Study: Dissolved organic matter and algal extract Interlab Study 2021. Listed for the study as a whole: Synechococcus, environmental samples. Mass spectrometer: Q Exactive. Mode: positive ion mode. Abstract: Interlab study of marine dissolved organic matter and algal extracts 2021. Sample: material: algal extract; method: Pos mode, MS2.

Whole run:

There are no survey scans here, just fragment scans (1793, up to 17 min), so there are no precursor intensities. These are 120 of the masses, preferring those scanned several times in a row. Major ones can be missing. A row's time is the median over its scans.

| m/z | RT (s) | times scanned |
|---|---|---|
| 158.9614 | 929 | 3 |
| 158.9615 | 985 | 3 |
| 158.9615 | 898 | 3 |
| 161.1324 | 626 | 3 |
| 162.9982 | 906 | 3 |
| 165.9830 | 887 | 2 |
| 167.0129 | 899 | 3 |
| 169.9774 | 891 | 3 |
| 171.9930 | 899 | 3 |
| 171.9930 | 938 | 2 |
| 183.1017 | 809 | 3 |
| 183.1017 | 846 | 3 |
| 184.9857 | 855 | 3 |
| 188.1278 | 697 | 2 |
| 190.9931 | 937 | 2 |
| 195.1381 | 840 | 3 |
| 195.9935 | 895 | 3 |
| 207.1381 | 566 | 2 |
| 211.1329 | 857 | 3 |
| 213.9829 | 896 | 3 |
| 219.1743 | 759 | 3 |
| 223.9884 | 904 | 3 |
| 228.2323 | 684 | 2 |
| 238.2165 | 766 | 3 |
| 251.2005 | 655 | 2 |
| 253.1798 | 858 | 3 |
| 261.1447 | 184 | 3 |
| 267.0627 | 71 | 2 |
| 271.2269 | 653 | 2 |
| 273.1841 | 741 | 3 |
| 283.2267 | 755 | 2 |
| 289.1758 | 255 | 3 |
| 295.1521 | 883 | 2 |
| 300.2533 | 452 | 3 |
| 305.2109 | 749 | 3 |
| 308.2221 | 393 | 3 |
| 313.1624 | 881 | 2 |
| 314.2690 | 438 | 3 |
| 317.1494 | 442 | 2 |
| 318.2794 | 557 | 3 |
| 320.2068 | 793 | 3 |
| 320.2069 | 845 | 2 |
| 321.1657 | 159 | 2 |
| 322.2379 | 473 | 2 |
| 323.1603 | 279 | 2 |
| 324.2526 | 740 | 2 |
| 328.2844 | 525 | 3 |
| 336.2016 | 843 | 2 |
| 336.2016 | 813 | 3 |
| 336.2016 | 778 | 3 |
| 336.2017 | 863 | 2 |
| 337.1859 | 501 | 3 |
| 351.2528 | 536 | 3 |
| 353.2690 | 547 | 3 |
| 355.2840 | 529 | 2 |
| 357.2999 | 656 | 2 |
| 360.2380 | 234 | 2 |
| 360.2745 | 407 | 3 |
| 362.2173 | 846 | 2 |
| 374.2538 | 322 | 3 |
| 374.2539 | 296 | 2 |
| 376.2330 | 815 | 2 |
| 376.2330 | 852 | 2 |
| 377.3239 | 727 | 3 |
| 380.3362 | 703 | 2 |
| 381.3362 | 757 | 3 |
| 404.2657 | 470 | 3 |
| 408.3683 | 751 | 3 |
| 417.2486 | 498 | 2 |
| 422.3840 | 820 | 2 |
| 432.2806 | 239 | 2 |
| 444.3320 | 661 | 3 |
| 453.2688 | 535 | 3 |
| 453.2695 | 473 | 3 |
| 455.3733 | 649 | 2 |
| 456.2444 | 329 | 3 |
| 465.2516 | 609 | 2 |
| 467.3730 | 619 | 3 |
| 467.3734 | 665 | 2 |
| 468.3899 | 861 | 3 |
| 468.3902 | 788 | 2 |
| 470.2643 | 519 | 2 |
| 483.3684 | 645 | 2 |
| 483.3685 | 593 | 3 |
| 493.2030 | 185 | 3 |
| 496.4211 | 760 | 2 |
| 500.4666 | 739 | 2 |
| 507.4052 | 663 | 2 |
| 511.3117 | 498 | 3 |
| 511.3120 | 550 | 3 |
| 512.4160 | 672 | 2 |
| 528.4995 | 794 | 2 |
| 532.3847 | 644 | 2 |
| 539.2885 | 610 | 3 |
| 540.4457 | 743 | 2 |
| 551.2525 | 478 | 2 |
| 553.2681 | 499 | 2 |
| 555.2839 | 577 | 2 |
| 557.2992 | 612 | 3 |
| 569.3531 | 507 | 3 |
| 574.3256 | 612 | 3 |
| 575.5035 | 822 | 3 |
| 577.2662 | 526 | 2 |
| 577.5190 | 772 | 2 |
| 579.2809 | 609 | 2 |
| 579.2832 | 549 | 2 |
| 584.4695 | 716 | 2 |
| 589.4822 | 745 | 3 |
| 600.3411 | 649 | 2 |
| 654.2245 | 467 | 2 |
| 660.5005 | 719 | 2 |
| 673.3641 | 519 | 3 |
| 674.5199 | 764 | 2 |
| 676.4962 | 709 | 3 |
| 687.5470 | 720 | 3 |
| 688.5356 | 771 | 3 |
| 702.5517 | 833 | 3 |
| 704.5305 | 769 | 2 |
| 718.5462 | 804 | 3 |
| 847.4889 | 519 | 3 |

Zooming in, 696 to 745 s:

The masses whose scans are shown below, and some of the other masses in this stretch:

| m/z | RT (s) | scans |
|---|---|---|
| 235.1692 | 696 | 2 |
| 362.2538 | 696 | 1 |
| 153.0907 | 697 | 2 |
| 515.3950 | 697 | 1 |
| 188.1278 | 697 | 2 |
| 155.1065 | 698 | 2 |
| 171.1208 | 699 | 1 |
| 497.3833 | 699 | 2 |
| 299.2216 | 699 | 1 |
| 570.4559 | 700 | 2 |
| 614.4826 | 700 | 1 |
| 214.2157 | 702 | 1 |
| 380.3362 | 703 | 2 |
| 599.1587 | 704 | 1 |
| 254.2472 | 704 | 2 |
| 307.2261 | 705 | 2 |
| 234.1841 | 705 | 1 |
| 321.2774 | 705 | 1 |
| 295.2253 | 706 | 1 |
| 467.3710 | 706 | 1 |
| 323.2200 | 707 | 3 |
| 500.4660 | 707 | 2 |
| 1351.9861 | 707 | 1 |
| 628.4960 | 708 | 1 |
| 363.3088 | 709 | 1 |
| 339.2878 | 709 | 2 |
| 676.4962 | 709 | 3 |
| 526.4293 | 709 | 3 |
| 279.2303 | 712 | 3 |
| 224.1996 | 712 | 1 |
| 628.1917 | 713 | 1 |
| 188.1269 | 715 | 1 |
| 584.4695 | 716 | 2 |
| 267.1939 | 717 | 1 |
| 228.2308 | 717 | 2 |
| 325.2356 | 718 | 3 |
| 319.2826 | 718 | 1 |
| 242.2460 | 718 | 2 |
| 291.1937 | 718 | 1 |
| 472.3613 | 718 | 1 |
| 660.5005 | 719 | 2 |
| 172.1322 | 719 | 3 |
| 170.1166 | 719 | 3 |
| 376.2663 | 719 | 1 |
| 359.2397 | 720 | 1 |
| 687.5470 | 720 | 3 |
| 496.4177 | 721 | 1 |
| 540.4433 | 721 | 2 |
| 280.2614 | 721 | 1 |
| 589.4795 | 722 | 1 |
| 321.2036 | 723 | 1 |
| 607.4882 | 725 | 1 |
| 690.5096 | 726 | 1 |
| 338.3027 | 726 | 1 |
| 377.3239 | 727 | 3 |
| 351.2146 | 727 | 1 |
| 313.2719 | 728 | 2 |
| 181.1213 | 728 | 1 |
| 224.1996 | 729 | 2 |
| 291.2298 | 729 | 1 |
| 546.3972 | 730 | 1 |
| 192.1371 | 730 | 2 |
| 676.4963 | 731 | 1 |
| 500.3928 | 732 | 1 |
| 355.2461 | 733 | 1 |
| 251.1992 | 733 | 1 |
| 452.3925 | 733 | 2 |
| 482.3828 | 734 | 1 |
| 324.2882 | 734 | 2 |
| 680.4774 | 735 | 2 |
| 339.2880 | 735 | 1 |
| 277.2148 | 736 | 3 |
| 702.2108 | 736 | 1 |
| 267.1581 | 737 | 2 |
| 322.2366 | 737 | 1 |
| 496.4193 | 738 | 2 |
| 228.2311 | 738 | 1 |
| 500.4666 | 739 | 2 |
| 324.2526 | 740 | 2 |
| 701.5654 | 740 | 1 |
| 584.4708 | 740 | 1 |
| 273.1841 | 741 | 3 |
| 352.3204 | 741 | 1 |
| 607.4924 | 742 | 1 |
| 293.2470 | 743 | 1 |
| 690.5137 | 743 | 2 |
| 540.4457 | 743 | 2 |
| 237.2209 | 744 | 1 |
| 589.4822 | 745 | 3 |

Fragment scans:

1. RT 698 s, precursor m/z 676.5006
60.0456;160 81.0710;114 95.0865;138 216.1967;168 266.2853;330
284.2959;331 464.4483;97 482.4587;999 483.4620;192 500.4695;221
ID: Peaks explained: 482.4587 C30H60NO3+, 284.2959 C18H38NO+, 266.2853 C18H36N+. C36H70NO10+; most likely C36H69NO10 as [M+H]+. No structure assigned.
Ranked candidates for C36H69NO10 [M+H]+: CCCCCCCCCCCCCCCC(O)C(COC1OC(C(=O)O)C(O)C(O)C1O)NC(=O)C(O)CCCCCCCCCC (in silico) 19% | none of these 81%

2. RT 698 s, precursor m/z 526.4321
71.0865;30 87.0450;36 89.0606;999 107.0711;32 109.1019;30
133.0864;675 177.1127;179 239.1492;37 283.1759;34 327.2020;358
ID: C27H60NO8+; most likely C27H56O8 as [M+NH4]+. No structure assigned. Class: Organooxygen compounds.
Ranked candidates for C27H56O8 [M+NH4]+: CCCCCCCCCCCCCOCCOCCOCCOCCOCCOCCOCCO 19% | CCCCCCCCCCCC(C)OCCOCCOCCOCCOCCOCCOCCO (in silico) 10% | none of these 71%

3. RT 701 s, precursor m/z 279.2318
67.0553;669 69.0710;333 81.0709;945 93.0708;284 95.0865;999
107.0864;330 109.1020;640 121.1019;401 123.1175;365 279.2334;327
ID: Assigned ions: 109.1020 C8H13+, 107.0864 C8H11+, 95.0865 C7H11+, 81.0709 C6H9+, 69.0710 C5H9+, 67.0553 C5H7+. Ion formula C18H31O2+; adduct and structure open. Class: Fatty Acyls.

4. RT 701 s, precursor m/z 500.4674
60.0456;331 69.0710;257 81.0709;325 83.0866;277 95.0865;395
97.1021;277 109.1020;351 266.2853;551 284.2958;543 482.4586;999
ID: Assigned ions: 482.4586 C30H60NO3+, 284.2958 C18H38NO+, 266.2853 C18H36N+. Ion formula C30H62NO4+; adduct and structure open. Class: Sphingolipids.

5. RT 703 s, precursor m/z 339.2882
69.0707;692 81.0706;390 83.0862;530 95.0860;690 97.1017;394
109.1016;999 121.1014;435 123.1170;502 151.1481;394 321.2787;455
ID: Peaks explained: 151.1481 C11H19+, 109.1016 C8H13+, 97.1017 C7H13+, 95.0860 C7H11+, 83.0862 C6H11+, 69.0707 C5H9+. Ion formula C21H39O3+; adduct and structure open. Class: Fatty Acyls.

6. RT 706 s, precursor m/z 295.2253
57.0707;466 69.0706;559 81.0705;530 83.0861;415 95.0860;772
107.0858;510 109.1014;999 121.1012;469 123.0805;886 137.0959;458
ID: Fragment formulas: 109.1014 C8H13+, 95.0860 C7H11+. Ion formula C18H31O3+; adduct and structure open.

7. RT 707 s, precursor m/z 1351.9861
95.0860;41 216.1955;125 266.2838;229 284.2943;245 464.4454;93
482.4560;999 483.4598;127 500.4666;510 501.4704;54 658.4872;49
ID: Comes out with scan 1, and together they fit one molecule, C36H69NO10, as [M+H]+ there and [2M+H]+ here. The ion is then C72H139N2O20+.

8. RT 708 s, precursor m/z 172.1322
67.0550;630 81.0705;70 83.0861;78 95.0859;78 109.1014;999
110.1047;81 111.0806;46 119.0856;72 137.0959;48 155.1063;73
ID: Assigned ions: 109.1014 C8H13+, 95.0859 C7H11+, 83.0861 C6H11+, 67.0550 C5H7+. Ion formula C9H18NO2+; adduct and structure open.

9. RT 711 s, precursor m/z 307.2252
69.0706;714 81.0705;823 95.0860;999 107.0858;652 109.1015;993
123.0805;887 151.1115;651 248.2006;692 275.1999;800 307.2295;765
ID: Mass differences fit CH4O to 275.1999. Best ion formula, uncertain: C19H31O3+. This scan alone may not settle the call.

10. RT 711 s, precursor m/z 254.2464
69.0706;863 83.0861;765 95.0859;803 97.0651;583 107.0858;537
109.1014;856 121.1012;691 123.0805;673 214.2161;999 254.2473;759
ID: Small ions: 109.1014 C8H13+, 97.0651 C6H9O+, 95.0859 C7H11+. No confident formula. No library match.

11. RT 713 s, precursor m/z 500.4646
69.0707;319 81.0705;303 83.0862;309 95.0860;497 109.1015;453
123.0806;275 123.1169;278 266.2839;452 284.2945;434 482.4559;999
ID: Best ion formula, uncertain: C30H62NO4+. This scan alone may not settle the call.

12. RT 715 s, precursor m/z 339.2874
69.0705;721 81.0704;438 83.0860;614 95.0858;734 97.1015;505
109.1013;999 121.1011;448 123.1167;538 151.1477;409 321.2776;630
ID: Assigned ions: 109.1013 C8H13+, 95.0858 C7H11+, 69.0705 C5H9+. Ion formula C21H39O3+; adduct and structure open.

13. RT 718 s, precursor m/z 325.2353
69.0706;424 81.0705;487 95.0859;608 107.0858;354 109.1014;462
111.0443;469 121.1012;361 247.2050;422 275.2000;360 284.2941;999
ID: Fragments: 95.0859 C7H11+, 81.0705 C6H9+. Best ion formula, uncertain: C19H33O4+.

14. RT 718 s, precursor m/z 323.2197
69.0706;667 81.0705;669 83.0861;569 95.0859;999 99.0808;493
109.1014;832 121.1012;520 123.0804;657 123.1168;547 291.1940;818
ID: Assigned ions: 109.1014 C8H13+, 95.0859 C7H11+, 81.0705 C6H9+. Best ion formula, uncertain: C19H31O4+.

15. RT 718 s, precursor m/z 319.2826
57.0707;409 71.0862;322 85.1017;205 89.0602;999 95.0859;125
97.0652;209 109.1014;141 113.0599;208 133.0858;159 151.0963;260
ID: Small ions: 97.0652 C6H9O+, 89.0602 C4H9O2+, 85.1017 C6H13+, 71.0862 C5H11+, 57.0707 C4H9+. Commonly read as 89.0602 (polyethylene glycol unit), though other structures fit. No confident formula. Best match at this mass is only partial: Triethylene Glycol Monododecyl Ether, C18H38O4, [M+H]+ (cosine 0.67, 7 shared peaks).

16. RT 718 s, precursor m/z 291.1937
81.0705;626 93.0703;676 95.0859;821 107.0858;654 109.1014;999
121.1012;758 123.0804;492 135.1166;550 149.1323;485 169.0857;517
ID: Small ions: 109.1014 C8H13+, 107.0858 C8H11+, 95.0859 C7H11+, 93.0703 C7H9+, 81.0705 C6H9+. No confident formula. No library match.

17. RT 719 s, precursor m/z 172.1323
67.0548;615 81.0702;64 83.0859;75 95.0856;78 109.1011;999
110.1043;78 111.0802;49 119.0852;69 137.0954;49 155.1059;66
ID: Peaks explained: 109.1011 C8H13+, 95.0856 C7H11+, 83.0859 C6H11+, 67.0548 C5H7+. Ion formula C9H18NO2+; adduct and structure open.

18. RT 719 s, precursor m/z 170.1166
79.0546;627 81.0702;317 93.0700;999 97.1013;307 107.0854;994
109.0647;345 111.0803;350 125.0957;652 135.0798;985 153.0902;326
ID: Ion formula C9H16NO2+; adduct and structure open. Another ion of the same compound would help confirm this.

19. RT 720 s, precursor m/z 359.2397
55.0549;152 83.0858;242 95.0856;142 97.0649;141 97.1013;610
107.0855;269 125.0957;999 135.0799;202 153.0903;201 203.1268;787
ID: Small ions: 97.1013 C7H13+, 95.0856 C7H11+, 83.0858 C6H11+, 55.0549 C4H7+. No confident formula. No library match.

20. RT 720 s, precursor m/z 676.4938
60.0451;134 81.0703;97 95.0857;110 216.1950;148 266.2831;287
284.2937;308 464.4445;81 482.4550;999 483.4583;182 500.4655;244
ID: Mass differences fit C6H8O6 to 500.4655. Small ions: 95.0857 C7H11+, 81.0703 C6H9+, 60.0451 C2H6NO+. No confident formula. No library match.

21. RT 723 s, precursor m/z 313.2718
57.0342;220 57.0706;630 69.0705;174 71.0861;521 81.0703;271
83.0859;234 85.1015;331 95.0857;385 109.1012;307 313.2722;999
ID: Small ions: 95.0857 C7H11+, 85.1015 C6H13+, 81.0703 C6H9+, 71.0861 C5H11+, 57.0706 C4H9+. No confident formula. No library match.

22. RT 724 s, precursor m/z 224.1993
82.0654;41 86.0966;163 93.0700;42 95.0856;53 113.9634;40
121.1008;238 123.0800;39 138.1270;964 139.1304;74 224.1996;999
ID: Small ions: 95.0856 C7H11+, 86.0966 C5H12N+. Commonly read as 86.0966 (leucine or isoleucine immonium), though other structures fit. No confident formula. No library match.

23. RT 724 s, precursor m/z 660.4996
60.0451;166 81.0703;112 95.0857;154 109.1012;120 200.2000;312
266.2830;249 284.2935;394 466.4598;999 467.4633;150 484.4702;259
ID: Mass differences fit C6H8O6 to 484.4702. Small ions: 95.0857 C7H11+, 81.0703 C6H9+, 60.0451 C2H6NO+. No confident formula. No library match.

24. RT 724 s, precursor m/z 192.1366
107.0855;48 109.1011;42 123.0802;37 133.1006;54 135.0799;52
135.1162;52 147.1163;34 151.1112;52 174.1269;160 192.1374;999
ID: Mass differences fit H2O to 174.1269, CH3NO to 147.1163. No confident formula. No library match.

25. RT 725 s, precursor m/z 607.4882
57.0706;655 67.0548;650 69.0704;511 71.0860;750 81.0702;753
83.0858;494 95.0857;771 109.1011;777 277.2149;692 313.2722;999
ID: Small ions: 95.0857 C7H11+, 81.0702 C6H9+, 71.0860 C5H11+, 67.0548 C5H7+, 57.0706 C4H9+. No confident formula. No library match.

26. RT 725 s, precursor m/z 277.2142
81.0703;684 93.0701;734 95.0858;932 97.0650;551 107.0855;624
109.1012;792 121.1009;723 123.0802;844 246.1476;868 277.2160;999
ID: Small ions: 95.0858 C7H11+, 81.0703 C6H9+. No confident formula. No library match.

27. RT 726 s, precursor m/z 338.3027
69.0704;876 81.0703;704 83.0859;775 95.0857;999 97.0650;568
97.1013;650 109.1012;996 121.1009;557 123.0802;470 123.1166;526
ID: Small ions: 97.1013 C7H13+, 95.0857 C7H11+, 83.0859 C6H11+, 81.0703 C6H9+, 69.0704 C5H9+. No confident formula. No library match.

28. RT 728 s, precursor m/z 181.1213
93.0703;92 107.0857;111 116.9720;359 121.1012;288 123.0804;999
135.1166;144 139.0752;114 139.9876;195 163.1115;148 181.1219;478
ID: Mass differences fit H2O to 163.1115, C3H6 to 139.0752. Small ions: 107.0857 C8H11+, 93.0703 C7H9+. No confident formula. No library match.

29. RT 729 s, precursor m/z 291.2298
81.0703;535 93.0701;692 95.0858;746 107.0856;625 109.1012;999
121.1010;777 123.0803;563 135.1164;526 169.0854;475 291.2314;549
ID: Small ions: 95.0858 C7H11+, 81.0703 C6H9+. No confident formula. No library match.

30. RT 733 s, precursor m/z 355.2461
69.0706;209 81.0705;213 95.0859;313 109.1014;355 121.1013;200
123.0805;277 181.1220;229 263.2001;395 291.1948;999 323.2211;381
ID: Mass differences fit CH4O to 323.2211. Peaks explained: 109.1014 C8H13+, 95.0859 C7H11+. C20H35O5+; most likely C20H34O5 as [M+H]+. No structure assigned.

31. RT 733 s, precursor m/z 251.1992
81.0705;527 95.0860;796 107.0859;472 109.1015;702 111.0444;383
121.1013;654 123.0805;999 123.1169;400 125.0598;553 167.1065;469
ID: C16H27O2+; most likely C16H26O2 as [M+H]+. No structure assigned.

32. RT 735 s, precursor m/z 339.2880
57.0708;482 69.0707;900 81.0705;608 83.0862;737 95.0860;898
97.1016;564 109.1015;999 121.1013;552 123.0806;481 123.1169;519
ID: Fragment formulas: 109.1015 C8H13+, 95.0860 C7H11+, 69.0707 C5H9+. Ion formula C21H39O3+; adduct and structure open.

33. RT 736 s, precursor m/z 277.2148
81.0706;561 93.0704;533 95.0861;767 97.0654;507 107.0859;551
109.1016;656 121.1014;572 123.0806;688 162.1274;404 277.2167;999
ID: Peaks explained: 109.1016 C8H13+, 107.0859 C8H11+, 95.0861 C7H11+, 81.0706 C6H9+. Ion formula C18H29O2+; adduct and structure open.

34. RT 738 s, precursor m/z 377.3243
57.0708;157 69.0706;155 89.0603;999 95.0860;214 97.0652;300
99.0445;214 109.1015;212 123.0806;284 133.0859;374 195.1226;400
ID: Best ion formula, uncertain: C21H45O5+. This scan alone may not settle the call.
Ranked candidates for C21H44O5 [M+H]+: 2-[2-[2-(2-tridecoxyethoxy)ethoxy]ethoxy]ethanol, CCCCCCCCCCCCCOCCOCCOCCOCCO 20% | none of these 80%

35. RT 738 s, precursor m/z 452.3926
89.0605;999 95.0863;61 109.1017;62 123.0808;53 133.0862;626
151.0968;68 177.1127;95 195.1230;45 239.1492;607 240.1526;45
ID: Assigned ions: 151.0968 C6H15O4+, 109.1017 C8H13+, 95.0863 C7H11+. Likely CCCCCCCCCCCCCCOCCOCCOCCOCCOCCO or a close isomer (C24H50O6, [M+NH4]+). Class: Organooxygen compounds.

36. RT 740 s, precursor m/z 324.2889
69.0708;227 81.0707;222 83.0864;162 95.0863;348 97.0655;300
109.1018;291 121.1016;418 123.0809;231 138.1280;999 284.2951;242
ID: Assigned product ions: 109.1018 C8H13+, 97.0655 C6H9O+, 95.0863 C7H11+. Best ion formula, uncertain: C20H38NO2+.

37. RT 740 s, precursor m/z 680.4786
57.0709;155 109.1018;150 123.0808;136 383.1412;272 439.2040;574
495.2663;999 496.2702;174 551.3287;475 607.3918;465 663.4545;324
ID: Fragments: 109.1018 C8H13+, 57.0709 C4H9+. Ion formula C42H67NO4P+; adduct and structure open.

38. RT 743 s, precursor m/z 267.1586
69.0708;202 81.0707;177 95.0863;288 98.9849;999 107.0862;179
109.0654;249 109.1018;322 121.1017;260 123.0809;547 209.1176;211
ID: Ion formula C15H23O4+; adduct and structure open.

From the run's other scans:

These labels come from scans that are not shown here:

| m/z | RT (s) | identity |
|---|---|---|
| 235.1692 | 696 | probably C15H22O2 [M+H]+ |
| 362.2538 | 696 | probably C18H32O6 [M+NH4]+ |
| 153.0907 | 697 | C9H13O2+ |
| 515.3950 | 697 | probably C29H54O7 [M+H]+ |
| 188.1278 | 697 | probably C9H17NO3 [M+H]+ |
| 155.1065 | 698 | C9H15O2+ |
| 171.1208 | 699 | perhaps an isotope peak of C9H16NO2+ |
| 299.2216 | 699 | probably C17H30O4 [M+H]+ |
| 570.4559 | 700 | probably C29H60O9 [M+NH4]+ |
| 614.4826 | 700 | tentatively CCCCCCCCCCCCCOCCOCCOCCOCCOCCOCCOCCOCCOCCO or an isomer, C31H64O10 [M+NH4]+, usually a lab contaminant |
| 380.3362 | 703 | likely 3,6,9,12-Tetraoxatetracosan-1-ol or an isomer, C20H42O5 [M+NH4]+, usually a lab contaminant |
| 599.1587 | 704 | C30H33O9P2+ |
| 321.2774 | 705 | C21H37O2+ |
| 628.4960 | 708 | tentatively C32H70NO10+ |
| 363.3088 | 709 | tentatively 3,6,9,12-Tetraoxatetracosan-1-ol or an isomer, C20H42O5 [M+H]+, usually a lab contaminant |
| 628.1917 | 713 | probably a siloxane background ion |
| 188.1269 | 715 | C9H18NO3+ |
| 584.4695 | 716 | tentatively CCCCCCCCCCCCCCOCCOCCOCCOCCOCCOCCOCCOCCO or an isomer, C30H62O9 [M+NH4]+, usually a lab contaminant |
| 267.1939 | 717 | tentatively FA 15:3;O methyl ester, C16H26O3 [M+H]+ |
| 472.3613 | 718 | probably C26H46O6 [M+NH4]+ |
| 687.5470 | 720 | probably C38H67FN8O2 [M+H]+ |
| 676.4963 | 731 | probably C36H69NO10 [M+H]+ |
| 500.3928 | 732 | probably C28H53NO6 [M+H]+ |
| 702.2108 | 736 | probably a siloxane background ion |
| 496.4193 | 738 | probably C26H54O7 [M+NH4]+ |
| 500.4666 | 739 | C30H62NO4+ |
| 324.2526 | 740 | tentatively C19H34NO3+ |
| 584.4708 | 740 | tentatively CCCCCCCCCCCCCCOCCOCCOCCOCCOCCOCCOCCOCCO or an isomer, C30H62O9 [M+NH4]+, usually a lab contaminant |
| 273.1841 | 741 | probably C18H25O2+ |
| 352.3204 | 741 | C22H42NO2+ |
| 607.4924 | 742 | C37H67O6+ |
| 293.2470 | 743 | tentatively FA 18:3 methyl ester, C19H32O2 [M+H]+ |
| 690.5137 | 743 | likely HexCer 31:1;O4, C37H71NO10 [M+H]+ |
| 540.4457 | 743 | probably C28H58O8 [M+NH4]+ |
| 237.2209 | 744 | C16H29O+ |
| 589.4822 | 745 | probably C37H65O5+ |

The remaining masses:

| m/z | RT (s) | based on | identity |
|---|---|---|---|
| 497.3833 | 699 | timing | probably [M+H-H2O]+ of the molecule that gives 515.3950 (C29H54O7) |
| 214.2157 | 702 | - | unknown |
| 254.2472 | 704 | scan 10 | unknown |
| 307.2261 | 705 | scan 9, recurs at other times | tentatively C19H31O3+ (perhaps background, or a peak's tail) |
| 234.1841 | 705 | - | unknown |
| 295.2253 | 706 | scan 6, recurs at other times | C18H31O3+ (perhaps background, or a peak's tail) |
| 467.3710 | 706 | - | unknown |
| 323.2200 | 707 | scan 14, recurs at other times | tentatively C19H31O4+ (perhaps background, or a peak's tail) |
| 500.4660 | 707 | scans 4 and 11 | C30H62NO4+ |
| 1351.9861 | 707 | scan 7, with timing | probably [2M+H]+ of the molecule that gives 676.4962 (C36H69NO10) |
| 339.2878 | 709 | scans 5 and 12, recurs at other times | C21H39O3+ (perhaps background, or a peak's tail) |
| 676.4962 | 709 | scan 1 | probably C36H69NO10 [M+H]+ |
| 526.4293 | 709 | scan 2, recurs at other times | probably C27H56O8 [M+NH4]+ (perhaps background, or a peak's tail) |
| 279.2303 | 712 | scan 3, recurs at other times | C18H31O2+ (perhaps background, or a peak's tail) |
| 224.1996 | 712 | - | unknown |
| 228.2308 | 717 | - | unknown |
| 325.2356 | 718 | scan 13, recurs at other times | tentatively C19H33O4+ (perhaps background, or a peak's tail) |
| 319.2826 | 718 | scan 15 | unknown |
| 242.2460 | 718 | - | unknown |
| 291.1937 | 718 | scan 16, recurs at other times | unknown (perhaps background, or a peak's tail) |
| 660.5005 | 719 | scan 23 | unknown |
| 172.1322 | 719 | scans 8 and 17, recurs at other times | C9H18NO2+ (perhaps background, or a peak's tail) |
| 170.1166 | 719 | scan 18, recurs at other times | probably C9H16NO2+ (perhaps background, or a peak's tail) |
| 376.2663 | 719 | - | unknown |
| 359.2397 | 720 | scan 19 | unknown |
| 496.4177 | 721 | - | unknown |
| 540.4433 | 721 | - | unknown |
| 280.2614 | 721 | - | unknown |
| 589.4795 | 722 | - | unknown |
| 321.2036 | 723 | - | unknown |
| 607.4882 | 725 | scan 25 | unknown |
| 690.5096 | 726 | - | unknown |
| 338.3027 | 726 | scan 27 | unknown |
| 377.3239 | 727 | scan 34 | tentatively C21H45O5+ |
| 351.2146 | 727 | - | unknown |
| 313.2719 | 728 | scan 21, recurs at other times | unknown (perhaps background, or a peak's tail) |
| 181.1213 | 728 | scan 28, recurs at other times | unknown (perhaps background, or a peak's tail) |
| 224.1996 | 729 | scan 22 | unknown |
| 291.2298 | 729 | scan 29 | unknown |
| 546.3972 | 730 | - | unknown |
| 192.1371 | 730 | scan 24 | unknown |
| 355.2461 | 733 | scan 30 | probably C20H34O5 [M+H]+ |
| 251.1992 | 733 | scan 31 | probably C16H26O2 [M+H]+ |
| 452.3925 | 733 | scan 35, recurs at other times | likely CCCCCCCCCCCCCCOCCOCCOCCOCCOCCO or an isomer, C24H50O6 [M+NH4]+, usually a lab contaminant (perhaps background, or a peak's tail) |
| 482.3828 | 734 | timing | probably [M+H-H2O]+ of the molecule that gives 500.3928 (C28H53NO6) |
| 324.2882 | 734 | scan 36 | tentatively C20H38NO2+ |
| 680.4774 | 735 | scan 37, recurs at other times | probably C42H67NO4P+ (perhaps background, or a peak's tail) |
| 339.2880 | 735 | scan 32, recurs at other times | C21H39O3+ (perhaps background, or a peak's tail) |
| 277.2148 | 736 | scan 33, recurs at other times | C18H29O2+ (perhaps background, or a peak's tail) |
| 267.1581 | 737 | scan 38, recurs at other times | C15H23O4+ (perhaps background, or a peak's tail) |
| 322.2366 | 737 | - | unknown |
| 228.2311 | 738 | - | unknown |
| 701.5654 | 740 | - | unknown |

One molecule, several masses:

- At 697 s, 2 masses probably come from one molecule, C29H54O7: 515.3950 [M+H]+ and 497.3833 [M+H-H2O]+.
- At 709 s, 2 masses probably come from one molecule, C36H69NO10: 676.4962 [M+H]+ and 1351.9861 [2M+H]+.
- At 732 s, 2 masses probably come from one molecule, C28H53NO6: 500.3928 [M+H]+ and 482.3828 [M+H-H2O]+.